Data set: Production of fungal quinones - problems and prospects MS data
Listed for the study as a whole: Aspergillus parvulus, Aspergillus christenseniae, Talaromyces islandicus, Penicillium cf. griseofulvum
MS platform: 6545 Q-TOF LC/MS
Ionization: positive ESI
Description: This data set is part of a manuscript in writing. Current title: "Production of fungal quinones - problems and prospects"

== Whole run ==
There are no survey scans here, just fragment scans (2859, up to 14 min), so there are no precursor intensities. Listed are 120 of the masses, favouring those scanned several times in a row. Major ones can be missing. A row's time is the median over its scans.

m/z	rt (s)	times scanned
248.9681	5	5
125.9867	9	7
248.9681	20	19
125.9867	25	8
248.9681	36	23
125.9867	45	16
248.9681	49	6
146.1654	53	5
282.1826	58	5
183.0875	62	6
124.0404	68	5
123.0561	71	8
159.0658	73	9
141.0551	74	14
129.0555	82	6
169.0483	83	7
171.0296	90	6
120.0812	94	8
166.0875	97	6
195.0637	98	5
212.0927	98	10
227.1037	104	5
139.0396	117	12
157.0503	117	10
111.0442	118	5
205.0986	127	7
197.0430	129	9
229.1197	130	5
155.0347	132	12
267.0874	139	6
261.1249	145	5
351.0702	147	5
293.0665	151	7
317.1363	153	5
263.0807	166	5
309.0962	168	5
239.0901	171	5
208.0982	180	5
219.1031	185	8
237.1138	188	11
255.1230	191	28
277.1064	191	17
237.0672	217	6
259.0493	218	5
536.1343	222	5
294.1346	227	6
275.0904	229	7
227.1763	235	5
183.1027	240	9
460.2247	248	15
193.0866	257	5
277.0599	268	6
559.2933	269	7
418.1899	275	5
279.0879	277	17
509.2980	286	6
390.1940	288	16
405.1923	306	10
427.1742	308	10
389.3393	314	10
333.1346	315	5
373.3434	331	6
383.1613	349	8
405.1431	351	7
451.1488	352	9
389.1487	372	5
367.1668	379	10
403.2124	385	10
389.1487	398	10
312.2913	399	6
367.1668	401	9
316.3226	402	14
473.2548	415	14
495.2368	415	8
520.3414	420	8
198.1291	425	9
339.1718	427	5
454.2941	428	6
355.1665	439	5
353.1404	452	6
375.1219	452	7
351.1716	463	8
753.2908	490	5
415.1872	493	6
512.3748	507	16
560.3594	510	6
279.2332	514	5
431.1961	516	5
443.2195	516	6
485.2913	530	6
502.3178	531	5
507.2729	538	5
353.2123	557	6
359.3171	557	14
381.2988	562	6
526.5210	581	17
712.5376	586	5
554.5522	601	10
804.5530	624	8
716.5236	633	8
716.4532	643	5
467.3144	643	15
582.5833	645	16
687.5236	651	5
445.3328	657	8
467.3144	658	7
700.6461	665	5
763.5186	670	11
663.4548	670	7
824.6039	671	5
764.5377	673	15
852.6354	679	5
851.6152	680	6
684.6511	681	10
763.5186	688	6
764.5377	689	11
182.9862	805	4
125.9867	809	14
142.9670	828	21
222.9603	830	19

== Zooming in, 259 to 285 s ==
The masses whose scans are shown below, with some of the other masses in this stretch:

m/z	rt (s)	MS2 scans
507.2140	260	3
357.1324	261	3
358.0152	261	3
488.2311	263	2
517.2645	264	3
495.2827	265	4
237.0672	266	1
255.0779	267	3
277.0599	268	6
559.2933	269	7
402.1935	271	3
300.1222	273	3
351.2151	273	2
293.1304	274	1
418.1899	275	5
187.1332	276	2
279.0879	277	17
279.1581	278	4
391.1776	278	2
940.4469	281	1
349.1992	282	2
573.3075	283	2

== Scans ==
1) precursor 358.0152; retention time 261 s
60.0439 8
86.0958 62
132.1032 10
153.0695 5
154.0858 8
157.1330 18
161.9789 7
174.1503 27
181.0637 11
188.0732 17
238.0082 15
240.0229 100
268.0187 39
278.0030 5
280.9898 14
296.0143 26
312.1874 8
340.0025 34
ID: Mass differences fit H2O to 340.0025. Fragments with one fitting formula: 86.0958 C5H12N+, 60.0439 C2H6NO+. Possible markers: 86.0958 (leucine or isoleucine immonium). Formula candidates: C13H13NO7PS+, score 0.20. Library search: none.

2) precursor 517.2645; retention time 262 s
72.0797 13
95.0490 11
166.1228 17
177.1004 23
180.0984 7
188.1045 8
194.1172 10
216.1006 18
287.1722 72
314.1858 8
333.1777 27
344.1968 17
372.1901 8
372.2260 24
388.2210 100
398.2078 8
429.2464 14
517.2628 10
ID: Ion formula probably C24H38N4NaO7+.
Peak formulas, by exact mass:
  517.2628 precursor
  398.2078 C22H28N3O4+
  216.1006 C13H14NO2+
  194.1172 C11H16NO2+
  188.1045 C10H15NNaO+
  166.1228 C10H16NO+
  95.0490 C6H7O+
  72.0797 C4H10N+

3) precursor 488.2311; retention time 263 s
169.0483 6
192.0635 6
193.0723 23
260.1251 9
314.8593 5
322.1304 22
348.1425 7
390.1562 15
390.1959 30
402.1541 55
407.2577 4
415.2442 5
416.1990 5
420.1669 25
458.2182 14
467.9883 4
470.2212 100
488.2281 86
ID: Mass differences fit CH2O to 458.2182, C5H8 to 420.1669. Formula: undetermined. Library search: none.

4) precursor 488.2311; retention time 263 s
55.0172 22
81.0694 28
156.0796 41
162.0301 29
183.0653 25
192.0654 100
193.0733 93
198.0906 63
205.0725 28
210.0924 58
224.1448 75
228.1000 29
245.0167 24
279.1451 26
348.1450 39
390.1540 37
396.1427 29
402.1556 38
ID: Fragments with one fitting formula: 81.0694 C6H9+, 55.0172 C3H3O+. Formula: undetermined. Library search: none.

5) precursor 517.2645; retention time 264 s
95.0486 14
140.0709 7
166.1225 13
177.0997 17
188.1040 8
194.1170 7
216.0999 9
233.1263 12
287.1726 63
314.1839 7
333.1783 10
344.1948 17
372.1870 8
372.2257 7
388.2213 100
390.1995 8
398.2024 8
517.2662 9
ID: Ion formula probably C24H38N4NaO7+.
Peak formulas, by exact mass:
  517.2662 precursor
  398.2024 C20H29N3NaO4+ (loss of C4H9NO3)
  372.1870 C18H27N3NaO4+ (loss of C6H11NO3)
  314.1839 C16H25N3NaO2+
  194.1170 C11H16NO2+
  188.1040 C10H15NNaO+
  177.0997 C8H14N2NaO+
  166.1225 C10H16NO+
  140.0709 C7H10NO2+
  95.0486 C6H7O+

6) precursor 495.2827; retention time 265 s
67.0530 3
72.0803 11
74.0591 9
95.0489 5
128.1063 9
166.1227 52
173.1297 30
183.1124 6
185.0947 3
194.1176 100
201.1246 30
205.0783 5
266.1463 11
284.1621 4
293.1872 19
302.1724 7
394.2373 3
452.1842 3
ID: Fragments with one fitting formula: 74.0591 C3H8NO+, 72.0803 C4H10N+. Formula: undetermined. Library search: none.

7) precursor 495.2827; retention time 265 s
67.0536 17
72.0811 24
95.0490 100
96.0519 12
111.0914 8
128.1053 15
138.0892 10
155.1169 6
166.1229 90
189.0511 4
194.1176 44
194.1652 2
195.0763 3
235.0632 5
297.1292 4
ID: Fragments with one fitting formula: 166.1229 C10H16NO+, 111.0914 C6H11N2+, 72.0811 C4H10N+, 67.0536 C5H7+. Formula: undetermined. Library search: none.

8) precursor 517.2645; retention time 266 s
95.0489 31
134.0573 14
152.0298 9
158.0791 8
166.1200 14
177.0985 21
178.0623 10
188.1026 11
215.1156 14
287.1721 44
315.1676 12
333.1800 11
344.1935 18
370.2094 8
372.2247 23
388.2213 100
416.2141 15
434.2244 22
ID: Ion formula probably C24H38N4NaO7+.
Peak formulas, by exact mass:
  178.0623 C11H9NNa+
  166.1200 C8H17NNaO+
  158.0791 C5H13NNaO3+
  134.0573 C6H9NNaO+
  95.0489 C6H7O+

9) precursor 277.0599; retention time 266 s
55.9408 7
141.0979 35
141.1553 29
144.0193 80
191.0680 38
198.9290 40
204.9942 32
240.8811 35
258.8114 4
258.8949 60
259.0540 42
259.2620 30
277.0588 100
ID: Ion formula C14H10N2NaO3+; adduct and structure open. Another ion of the same compound would help confirm this. Much of the strong signal is not assigned to this ion.

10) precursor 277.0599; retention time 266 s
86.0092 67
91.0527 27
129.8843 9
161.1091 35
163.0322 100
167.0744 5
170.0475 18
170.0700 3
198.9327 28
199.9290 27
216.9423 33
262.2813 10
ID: Ion formula C14H10N2NaO3+; adduct and structure open. Another ion of the same compound would help confirm this. Much of the strong signal is not assigned to this ion.

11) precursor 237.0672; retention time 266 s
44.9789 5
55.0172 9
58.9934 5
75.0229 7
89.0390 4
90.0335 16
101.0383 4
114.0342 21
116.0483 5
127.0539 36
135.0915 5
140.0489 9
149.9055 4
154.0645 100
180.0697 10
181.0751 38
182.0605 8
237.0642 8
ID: C14H9N2O2+; most likely C14H8N2O2 as [M+H]+. No structure assigned.
Chance of each structure for C14H8N2O2 [M+H]+:
  indazolo[2,3-a][3,1]benzoxazin-5-one, O=c1oc2c3ccccc3nn2c2ccccc12, p=19%
  Quinolactacide, O=C1c2c([nH]c3ccccc3c2=O)-c2cccn21, p=15%
  not listed, p=66%
Peak formulas, by exact mass:
  237.0642 precursor
  182.0605 C12H8NO+ (loss of C2HNO)
  181.0751 C12H9N2+ (loss of C2O2)
  154.0645 C11H8N+ (loss of C3HNO2)
  140.0489 C10H6N+ (loss of C4H3NO2)
  127.0539 C10H7+ (loss of C4H2N2O2)
  116.0483 C8H6N+ (loss of C6H3NO2)
  101.0383 C8H5+ (loss of C6H4N2O2)
  90.0335 C6H4N+ (loss of C8H5NO2)
  89.0390 C7H5+ (loss of C7H4N2O2)
  55.0172 C3H3O+ (loss of C11H6N2O)

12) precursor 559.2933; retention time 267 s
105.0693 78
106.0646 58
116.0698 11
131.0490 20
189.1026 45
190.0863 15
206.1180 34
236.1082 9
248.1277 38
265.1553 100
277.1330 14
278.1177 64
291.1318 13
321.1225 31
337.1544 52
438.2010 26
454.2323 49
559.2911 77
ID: C32H39N4O5+; most likely C32H38N4O5 as [M+H]+. No structure assigned.
Chance of each structure for C32H38N4O5 [M+H]+:
  CC(C)C(NC(=O)CC(NC(=O)CC(NC(=O)CC(N)c1ccccc1)c1ccccc1)c1ccccc1)C(=O)O (in silico), p=20%
  not listed, p=80%
Peak formulas, by exact mass:
  559.2911 precursor
  454.2323 C25H32N3O5+ (loss of C7H7N)
  438.2010 C24H28N3O5+ (loss of C8H11N)
  337.1544 C20H21N2O3+
  321.1225 C19H17N2O3+
  291.1318 C15H19N2O4+
  278.1177 C18H16NO2+
  277.1330 C18H17N2O+
  265.1553 C14H21N2O3+
  248.1277 C14H18NO3+
  206.1180 C12H16NO2+
  190.0863 C11H12NO2+
  189.1026 C11H13N2O+
  131.0490 C9H7O+
  116.0698 C5H10NO2+
  106.0646 C7H8N+
  105.0693 C8H9+

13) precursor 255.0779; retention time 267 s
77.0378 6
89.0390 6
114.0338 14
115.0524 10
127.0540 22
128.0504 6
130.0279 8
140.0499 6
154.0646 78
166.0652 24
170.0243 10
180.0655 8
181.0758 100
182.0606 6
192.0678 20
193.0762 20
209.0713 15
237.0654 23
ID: C14H11N2O3+; most likely C14H10N2O3 as [M+H]+. No structure assigned.
Chance of each structure for C14H10N2O3 [M+H]+:
  4-oxo-7-pyrrol-1-yl-1H-quinoline-3-carboxylic acid, O=C(O)c1c[nH]c2cc(-n3cccc3)ccc2c1=O, p=16%
  4-oxo-2-(1H-pyrrol-2-yl)-3H-quinoline-3-carboxylic acid, O=C(O)C1C(=O)c2ccccc2N=C1c1ccc[nH]1, p=13%
  1-oxo-4-(1H-pyrrol-2-yl)-2H-isoquinoline-3-carboxylic acid, O=C(O)c1[nH]c(=O)c2ccccc2c1-c1ccc[nH]1, p=5%
  2-oxo-7-pyrrol-1-yl-1H-quinoline-3-carboxylic acid, O=C(O)c1cc2ccc(-n3cccc3)cc2[nH]c1=O, p=4%
  O=C1Nc2ccccc2C1=Cc1cc(C(=O)O)c[nH]1, p=3%
  not listed, p=59%
Peak formulas, by exact mass:
  237.0654 C14H9N2O2+ (loss of H2O)
  209.0713 C13H9N2O+ (loss of CH2O2)
  193.0762 C13H9N2+ (loss of CH2O3)
  192.0678 C13H8N2+•
  182.0606 C12H8NO+ (loss of C2H3NO2)
  181.0758 C12H9N2+ (loss of C2H2O3)
  166.0652 C12H8N+ (loss of C2H3NO3)
  154.0646 C11H8N+ (loss of C3H3NO3)
  140.0499 C10H6N+ (loss of C4H5NO3)
  127.0540 C10H7+ (loss of C4H4N2O3)
  89.0390 C7H5+ (loss of C7H6N2O3)
  77.0378 C6H5+ (loss of C8H6N2O3)

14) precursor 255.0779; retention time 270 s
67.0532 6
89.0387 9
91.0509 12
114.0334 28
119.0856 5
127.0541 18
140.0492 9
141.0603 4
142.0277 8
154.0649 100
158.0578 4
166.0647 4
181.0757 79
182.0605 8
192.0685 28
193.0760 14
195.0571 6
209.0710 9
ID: Ion formula C14H11N2O3+; adduct and structure open.
Peak formulas, by exact mass:
  209.0710 C13H9N2O+ (loss of CH2O2)
  193.0760 C13H9N2+ (loss of CH2O3)
  192.0685 C13H8N2+•
  182.0605 C12H8NO+ (loss of C2H3NO2)
  181.0757 C12H9N2+ (loss of C2H2O3)
  166.0647 C12H8N+ (loss of C2H3NO3)
  154.0649 C11H8N+ (loss of C3H3NO3)
  140.0492 C10H6N+ (loss of C4H5NO3)
  127.0541 C10H7+ (loss of C4H4N2O3)
  89.0387 C7H5+ (loss of C7H6N2O3)

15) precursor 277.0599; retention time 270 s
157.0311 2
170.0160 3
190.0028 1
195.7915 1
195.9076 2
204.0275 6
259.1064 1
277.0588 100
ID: Elutes with scan 13, and together they fit one molecule, C14H10N2O3, as [M+H]+ there and [M+Na]+ here. That would make the ion C14H10N2NaO3+.

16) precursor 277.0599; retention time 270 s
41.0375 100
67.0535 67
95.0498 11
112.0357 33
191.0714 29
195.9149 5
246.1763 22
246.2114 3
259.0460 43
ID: Comes out with scan 13, and the two masses fit one molecule, C14H10N2O3, as [M+H]+ there and [M+Na]+ here. The ion is then C14H10N2NaO3+.
Peak formulas, by exact mass:
  259.0460 C14H8N2NaO2+ (loss of H2O)
  191.0714 C14H9N+•
  95.0498 C6H7O+ (loss of C8H3N2NaO2)
  41.0375 C3H5+

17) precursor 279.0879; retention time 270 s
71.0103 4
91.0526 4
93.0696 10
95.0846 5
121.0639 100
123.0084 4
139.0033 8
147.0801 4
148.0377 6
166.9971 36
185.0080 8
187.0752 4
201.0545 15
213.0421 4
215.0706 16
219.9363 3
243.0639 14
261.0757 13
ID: C14H15O6+; most likely C14H14O6 as [M+H]+. No structure assigned.
Chance of each structure for C14H14O6 [M+H]+:
  CC=CC=CC=CC(O)=C1C(=O)OC(CC(=O)O)C1=O (in silico), p=12%
  not listed, p=88%
Peak formulas, by exact mass:
  261.0757 C14H13O5+ (loss of H2O)
  243.0639 C14H11O4+ (loss of 2 H2O)
  215.0706 C13H11O3+ (loss of CH2O2 + H2O)
  201.0545 C12H9O3+ (loss of C2H6O3)
  187.0752 C12H11O2+ (loss of C2H4O4)
  185.0080 C7H5O6+ (loss of C7H10)
  121.0639 C8H9O+ (loss of C6H6O5)
  95.0846 C7H11+ (loss of C7H4O6)
  93.0696 C7H9+ (loss of C7H6O6)

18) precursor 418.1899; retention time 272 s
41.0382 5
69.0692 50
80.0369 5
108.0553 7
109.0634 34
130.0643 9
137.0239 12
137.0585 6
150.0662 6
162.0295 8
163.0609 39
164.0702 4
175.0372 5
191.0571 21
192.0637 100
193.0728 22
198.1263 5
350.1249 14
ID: Likely C=CC(C)(C)C12CC3C(=O)NC(=Cc4c[nH]cn4)C(=O)N3C1N(C=O)c1ccccc12 (C23H23N5O3, [M+H]+). Likely class: Indoles and derivatives.
Chance of each structure for C23H23N5O3 [M+H]+:
  C=CC(C)(C)C12CC3C(=O)NC(=Cc4c[nH]cn4)C(=O)N3C1N(C=O)c1ccccc12, p=73%
  not listed, p=27%
Peak formulas, by exact mass:
  350.1249 C18H16N5O3+ (loss of C5H8)
  198.1263 C14H16N+
  164.0702 C9H10NO2+
  163.0609 C7H7N4O+
  162.0295 C7H4N3O2+
  150.0662 C7H8N3O+
  137.0585 C8H9O2+
  137.0239 C7H5O3+
  130.0643 C9H8N+
  108.0553 C5H6N3+
  69.0692 C5H9+ from *C(C)(C)C=C
  41.0382 C3H5+

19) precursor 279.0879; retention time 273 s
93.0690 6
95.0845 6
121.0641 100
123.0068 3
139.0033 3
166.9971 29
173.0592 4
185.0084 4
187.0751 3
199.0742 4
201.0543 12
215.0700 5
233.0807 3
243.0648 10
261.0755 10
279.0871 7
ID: C14H15O6+; most likely C14H14O6 as [M+H]+. No structure assigned.
Chance of each structure for C14H14O6 [M+H]+:
  CC=CC=CC=CC(O)=C1C(=O)OC(CC(=O)O)C1=O (in silico), p=12%
  not listed, p=88%
Peak formulas, by exact mass:
  279.0871 precursor
  261.0755 C14H13O5+ (loss of H2O)
  243.0648 C14H11O4+ (loss of 2 H2O)
  215.0700 C13H11O3+ (loss of CH2O2 + H2O)
  201.0543 C12H9O3+ (loss of C2H6O3)
  199.0742 C13H11O2+ (loss of CH4O4)
  173.0592 C11H9O2+ (loss of C3H6O4)
  121.0641 C8H9O+ (loss of C6H6O5)
  95.0845 C7H11+ (loss of C7H4O6)
  93.0690 C7H9+ (loss of C7H6O6)

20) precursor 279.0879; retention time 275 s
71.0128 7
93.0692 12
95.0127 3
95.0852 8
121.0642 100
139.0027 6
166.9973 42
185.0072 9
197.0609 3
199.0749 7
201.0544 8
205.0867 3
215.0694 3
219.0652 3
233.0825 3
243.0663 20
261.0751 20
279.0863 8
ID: C14H15O6+; most likely C14H14O6 as [M+H]+. No structure assigned.
Chance of each structure for C14H14O6 [M+H]+:
  CC=CC=CC=CC(O)=C1C(=O)OC(CC(=O)O)C1=O (in silico), p=12%
  not listed, p=88%
Peak formulas, by exact mass:
  279.0863 precursor
  261.0751 C14H13O5+ (loss of H2O)
  243.0663 C14H11O4+ (loss of 2 H2O)
  201.0544 C12H9O3+ (loss of C2H6O3)
  199.0749 C13H11O2+ (loss of CH4O4)
  185.0072 C7H5O6+ (loss of C7H10)
  121.0642 C8H9O+ (loss of C6H6O5)
  95.0852 C7H11+ (loss of C7H4O6)
  93.0692 C7H9+ (loss of C7H6O6)
  71.0128 C3H3O2+

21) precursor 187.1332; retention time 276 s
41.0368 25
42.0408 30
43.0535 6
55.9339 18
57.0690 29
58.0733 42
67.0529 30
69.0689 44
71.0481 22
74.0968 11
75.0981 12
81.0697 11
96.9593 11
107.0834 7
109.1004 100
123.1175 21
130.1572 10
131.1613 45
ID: C10H19O3+; most likely C10H18O3 as [M+H]+. No structure assigned. A better scan would help confirm this.
Peak formulas, by exact mass:
  123.1175 C9H15+ (loss of CH2O2 + H2O)
  109.1004 C8H13+ (loss of C2H6O3)
  81.0697 C6H9+ (loss of C4H10O3)
  71.0481 C4H7O+ (loss of C6H12O2)
  69.0689 C5H9+ (loss of C5H10O3)
  67.0529 C5H7+ (loss of C5H12O3)
  57.0690 C4H9+ (loss of C6H10O3)
  43.0535 C3H7+ (loss of C7H12O3)

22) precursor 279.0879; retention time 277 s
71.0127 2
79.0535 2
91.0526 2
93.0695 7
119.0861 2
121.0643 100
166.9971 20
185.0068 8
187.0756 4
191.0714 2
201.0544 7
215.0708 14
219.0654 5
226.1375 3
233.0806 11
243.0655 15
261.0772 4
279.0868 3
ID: C14H15O6+; most likely C14H14O6 as [M+H]+. No structure assigned.
Chance of each structure for C14H14O6 [M+H]+:
  CC=CC=CC=CC(O)=C1C(=O)OC(CC(=O)O)C1=O (in silico), p=12%
  not listed, p=88%
Peak formulas, by exact mass:
  279.0868 precursor
  243.0655 C14H11O4+ (loss of 2 H2O)
  233.0806 C13H13O4+ (loss of CH2O2)
  219.0654 C12H11O4+ (loss of C2H4O2)
  215.0708 C13H11O3+ (loss of CH2O2 + H2O)
  201.0544 C12H9O3+ (loss of C2H6O3)
  187.0756 C12H11O2+ (loss of C2H4O4)
  185.0068 C7H5O6+ (loss of C7H10)
  121.0643 C8H9O+ (loss of C6H6O5)
  93.0695 C7H9+ (loss of C7H6O6)

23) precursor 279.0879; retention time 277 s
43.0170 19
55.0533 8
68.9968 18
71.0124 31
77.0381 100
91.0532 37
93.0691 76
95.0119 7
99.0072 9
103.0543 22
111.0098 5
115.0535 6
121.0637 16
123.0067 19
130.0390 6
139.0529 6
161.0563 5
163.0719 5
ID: C14H15O6+; most likely C14H14O6 as [M+H]+. No structure assigned.
Peak formulas, by exact mass:
  139.0529 C11H7+ (loss of C3H8O6)
  121.0637 C8H9O+ (loss of C6H6O5)
  115.0535 C9H7+ (loss of C5H8O6)
  103.0543 C8H7+ (loss of C6H8O6)
  99.0072 C4H3O3+ (loss of C10H12O3)
  95.0119 C5H3O2+ (loss of C9H12O4)
  93.0691 C7H9+ (loss of C7H6O6)
  91.0532 C7H7+ (loss of C7H8O6)
  77.0381 C6H5+
  71.0124 C3H3O2+
  68.9968 C3HO2+
  55.0533 C4H7+
  43.0170 C2H3O+

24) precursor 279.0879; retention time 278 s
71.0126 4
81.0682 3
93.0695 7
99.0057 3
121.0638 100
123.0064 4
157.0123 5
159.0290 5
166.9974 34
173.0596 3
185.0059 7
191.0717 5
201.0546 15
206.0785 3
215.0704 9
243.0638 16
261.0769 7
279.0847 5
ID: C14H15O6+; most likely C14H14O6 as [M+H]+. No structure assigned.
Chance of each structure for C14H14O6 [M+H]+:
  CC=CC=CC=CC(O)=C1C(=O)OC(CC(=O)O)C1=O (in silico), p=12%
  not listed, p=88%
Peak formulas, by exact mass:
  279.0847 precursor
  261.0769 C14H13O5+ (loss of H2O)
  243.0638 C14H11O4+ (loss of 2 H2O)
  215.0704 C13H11O3+ (loss of CH2O2 + H2O)
  201.0546 C12H9O3+ (loss of C2H6O3)
  159.0290 C6H7O5+ (loss of C8H8O)
  157.0123 C6H5O5+ (loss of C8H10O)
  121.0638 C8H9O+ (loss of C6H6O5)
  93.0695 C7H9+ (loss of C7H6O6)

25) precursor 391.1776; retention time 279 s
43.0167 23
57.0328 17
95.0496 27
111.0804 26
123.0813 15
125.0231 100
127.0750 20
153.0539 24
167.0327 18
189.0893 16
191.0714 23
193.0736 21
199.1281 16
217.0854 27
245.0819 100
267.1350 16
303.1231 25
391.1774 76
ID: Fragments with one fitting formula: 95.0496 C6H7O+, 57.0328 C3H5O+, 43.0167 C2H3O+. Formula candidates: C22H23N4O3+, score 0.23. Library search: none. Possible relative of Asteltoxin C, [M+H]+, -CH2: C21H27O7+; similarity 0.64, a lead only.

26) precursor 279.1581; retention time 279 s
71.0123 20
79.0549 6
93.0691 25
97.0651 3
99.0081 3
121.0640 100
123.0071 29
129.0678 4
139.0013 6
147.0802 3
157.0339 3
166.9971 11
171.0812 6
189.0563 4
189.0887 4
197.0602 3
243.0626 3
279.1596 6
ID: Fragments with one fitting formula: 93.0691 C7H9+, 79.0549 C6H7+, 71.0123 C3H3O2+. Formula: undetermined. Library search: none.

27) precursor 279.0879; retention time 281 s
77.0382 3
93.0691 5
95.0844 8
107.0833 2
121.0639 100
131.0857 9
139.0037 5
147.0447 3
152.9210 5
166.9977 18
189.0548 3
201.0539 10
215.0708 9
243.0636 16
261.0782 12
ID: C14H15O6+; most likely C14H14O6 as [M+H]+. No structure assigned.
Chance of each structure for C14H14O6 [M+H]+:
  CC=CC=CC=CC(O)=C1C(=O)OC(CC(=O)O)C1=O (in silico), p=12%
  not listed, p=88%
Peak formulas, by exact mass:
  243.0636 C14H11O4+ (loss of 2 H2O)
  215.0708 C13H11O3+ (loss of CH2O2 + H2O)
  201.0539 C12H9O3+ (loss of C2H6O3)
  131.0857 C10H11+ (loss of C4H4O6)
  121.0639 C8H9O+ (loss of C6H6O5)
  95.0844 C7H11+ (loss of C7H4O6)
  93.0691 C7H9+ (loss of C7H6O6)

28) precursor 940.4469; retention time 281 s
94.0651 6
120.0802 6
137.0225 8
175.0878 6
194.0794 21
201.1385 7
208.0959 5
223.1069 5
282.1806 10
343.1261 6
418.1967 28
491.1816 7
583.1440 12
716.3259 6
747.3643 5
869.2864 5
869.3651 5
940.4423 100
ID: Fragments with one fitting formula: 120.0802 C8H10N+, 94.0651 C6H8N+. Possible markers: 120.0802 (phenylalanine immonium). Formula: undetermined. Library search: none.

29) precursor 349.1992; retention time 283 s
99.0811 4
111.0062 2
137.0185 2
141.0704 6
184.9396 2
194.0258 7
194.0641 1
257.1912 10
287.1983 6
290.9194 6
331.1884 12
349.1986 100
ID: Fragments with one fitting formula: 141.0704 C11H9+, 99.0811 C6H11O+. Formula: undetermined. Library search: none.

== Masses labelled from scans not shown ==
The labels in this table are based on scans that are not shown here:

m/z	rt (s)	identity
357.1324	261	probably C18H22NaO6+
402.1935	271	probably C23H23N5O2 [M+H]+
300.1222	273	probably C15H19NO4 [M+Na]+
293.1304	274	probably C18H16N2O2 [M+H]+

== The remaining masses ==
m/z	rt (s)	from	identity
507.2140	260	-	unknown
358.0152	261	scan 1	unknown
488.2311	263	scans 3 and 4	unknown
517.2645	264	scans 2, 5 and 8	tentatively C24H38N4NaO7+
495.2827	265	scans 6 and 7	unknown
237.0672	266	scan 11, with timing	probably [M+H-H2O]+ of the molecule that gives 255.0779 (C14H10N2O3)
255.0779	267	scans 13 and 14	probably C14H10N2O3 [M+H]+
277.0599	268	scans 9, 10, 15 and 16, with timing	probably [M+Na]+ of the molecule that gives 255.0779 (C14H10N2O3)
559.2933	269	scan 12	probably C32H38N4O5 [M+H]+
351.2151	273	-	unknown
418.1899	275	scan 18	likely C=CC(C)(C)C12CC3C(=O)NC(=Cc4c[nH]cn4)C(=O)N3C1N(C=O)c1ccccc12, C23H23N5O3 [M+H]+
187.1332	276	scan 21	probably C10H18O3 [M+H]+
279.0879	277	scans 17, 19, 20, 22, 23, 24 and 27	probably C14H14O6 [M+H]+
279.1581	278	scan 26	unknown
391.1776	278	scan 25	unknown
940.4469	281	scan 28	unknown
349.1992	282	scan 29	unknown
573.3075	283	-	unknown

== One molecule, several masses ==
- At 267 s, 3 masses probably come from one molecule, C14H10N2O3: 255.0779 [M+H]+, 277.0599 [M+Na]+ and 237.0672 [M+H-H2O]+.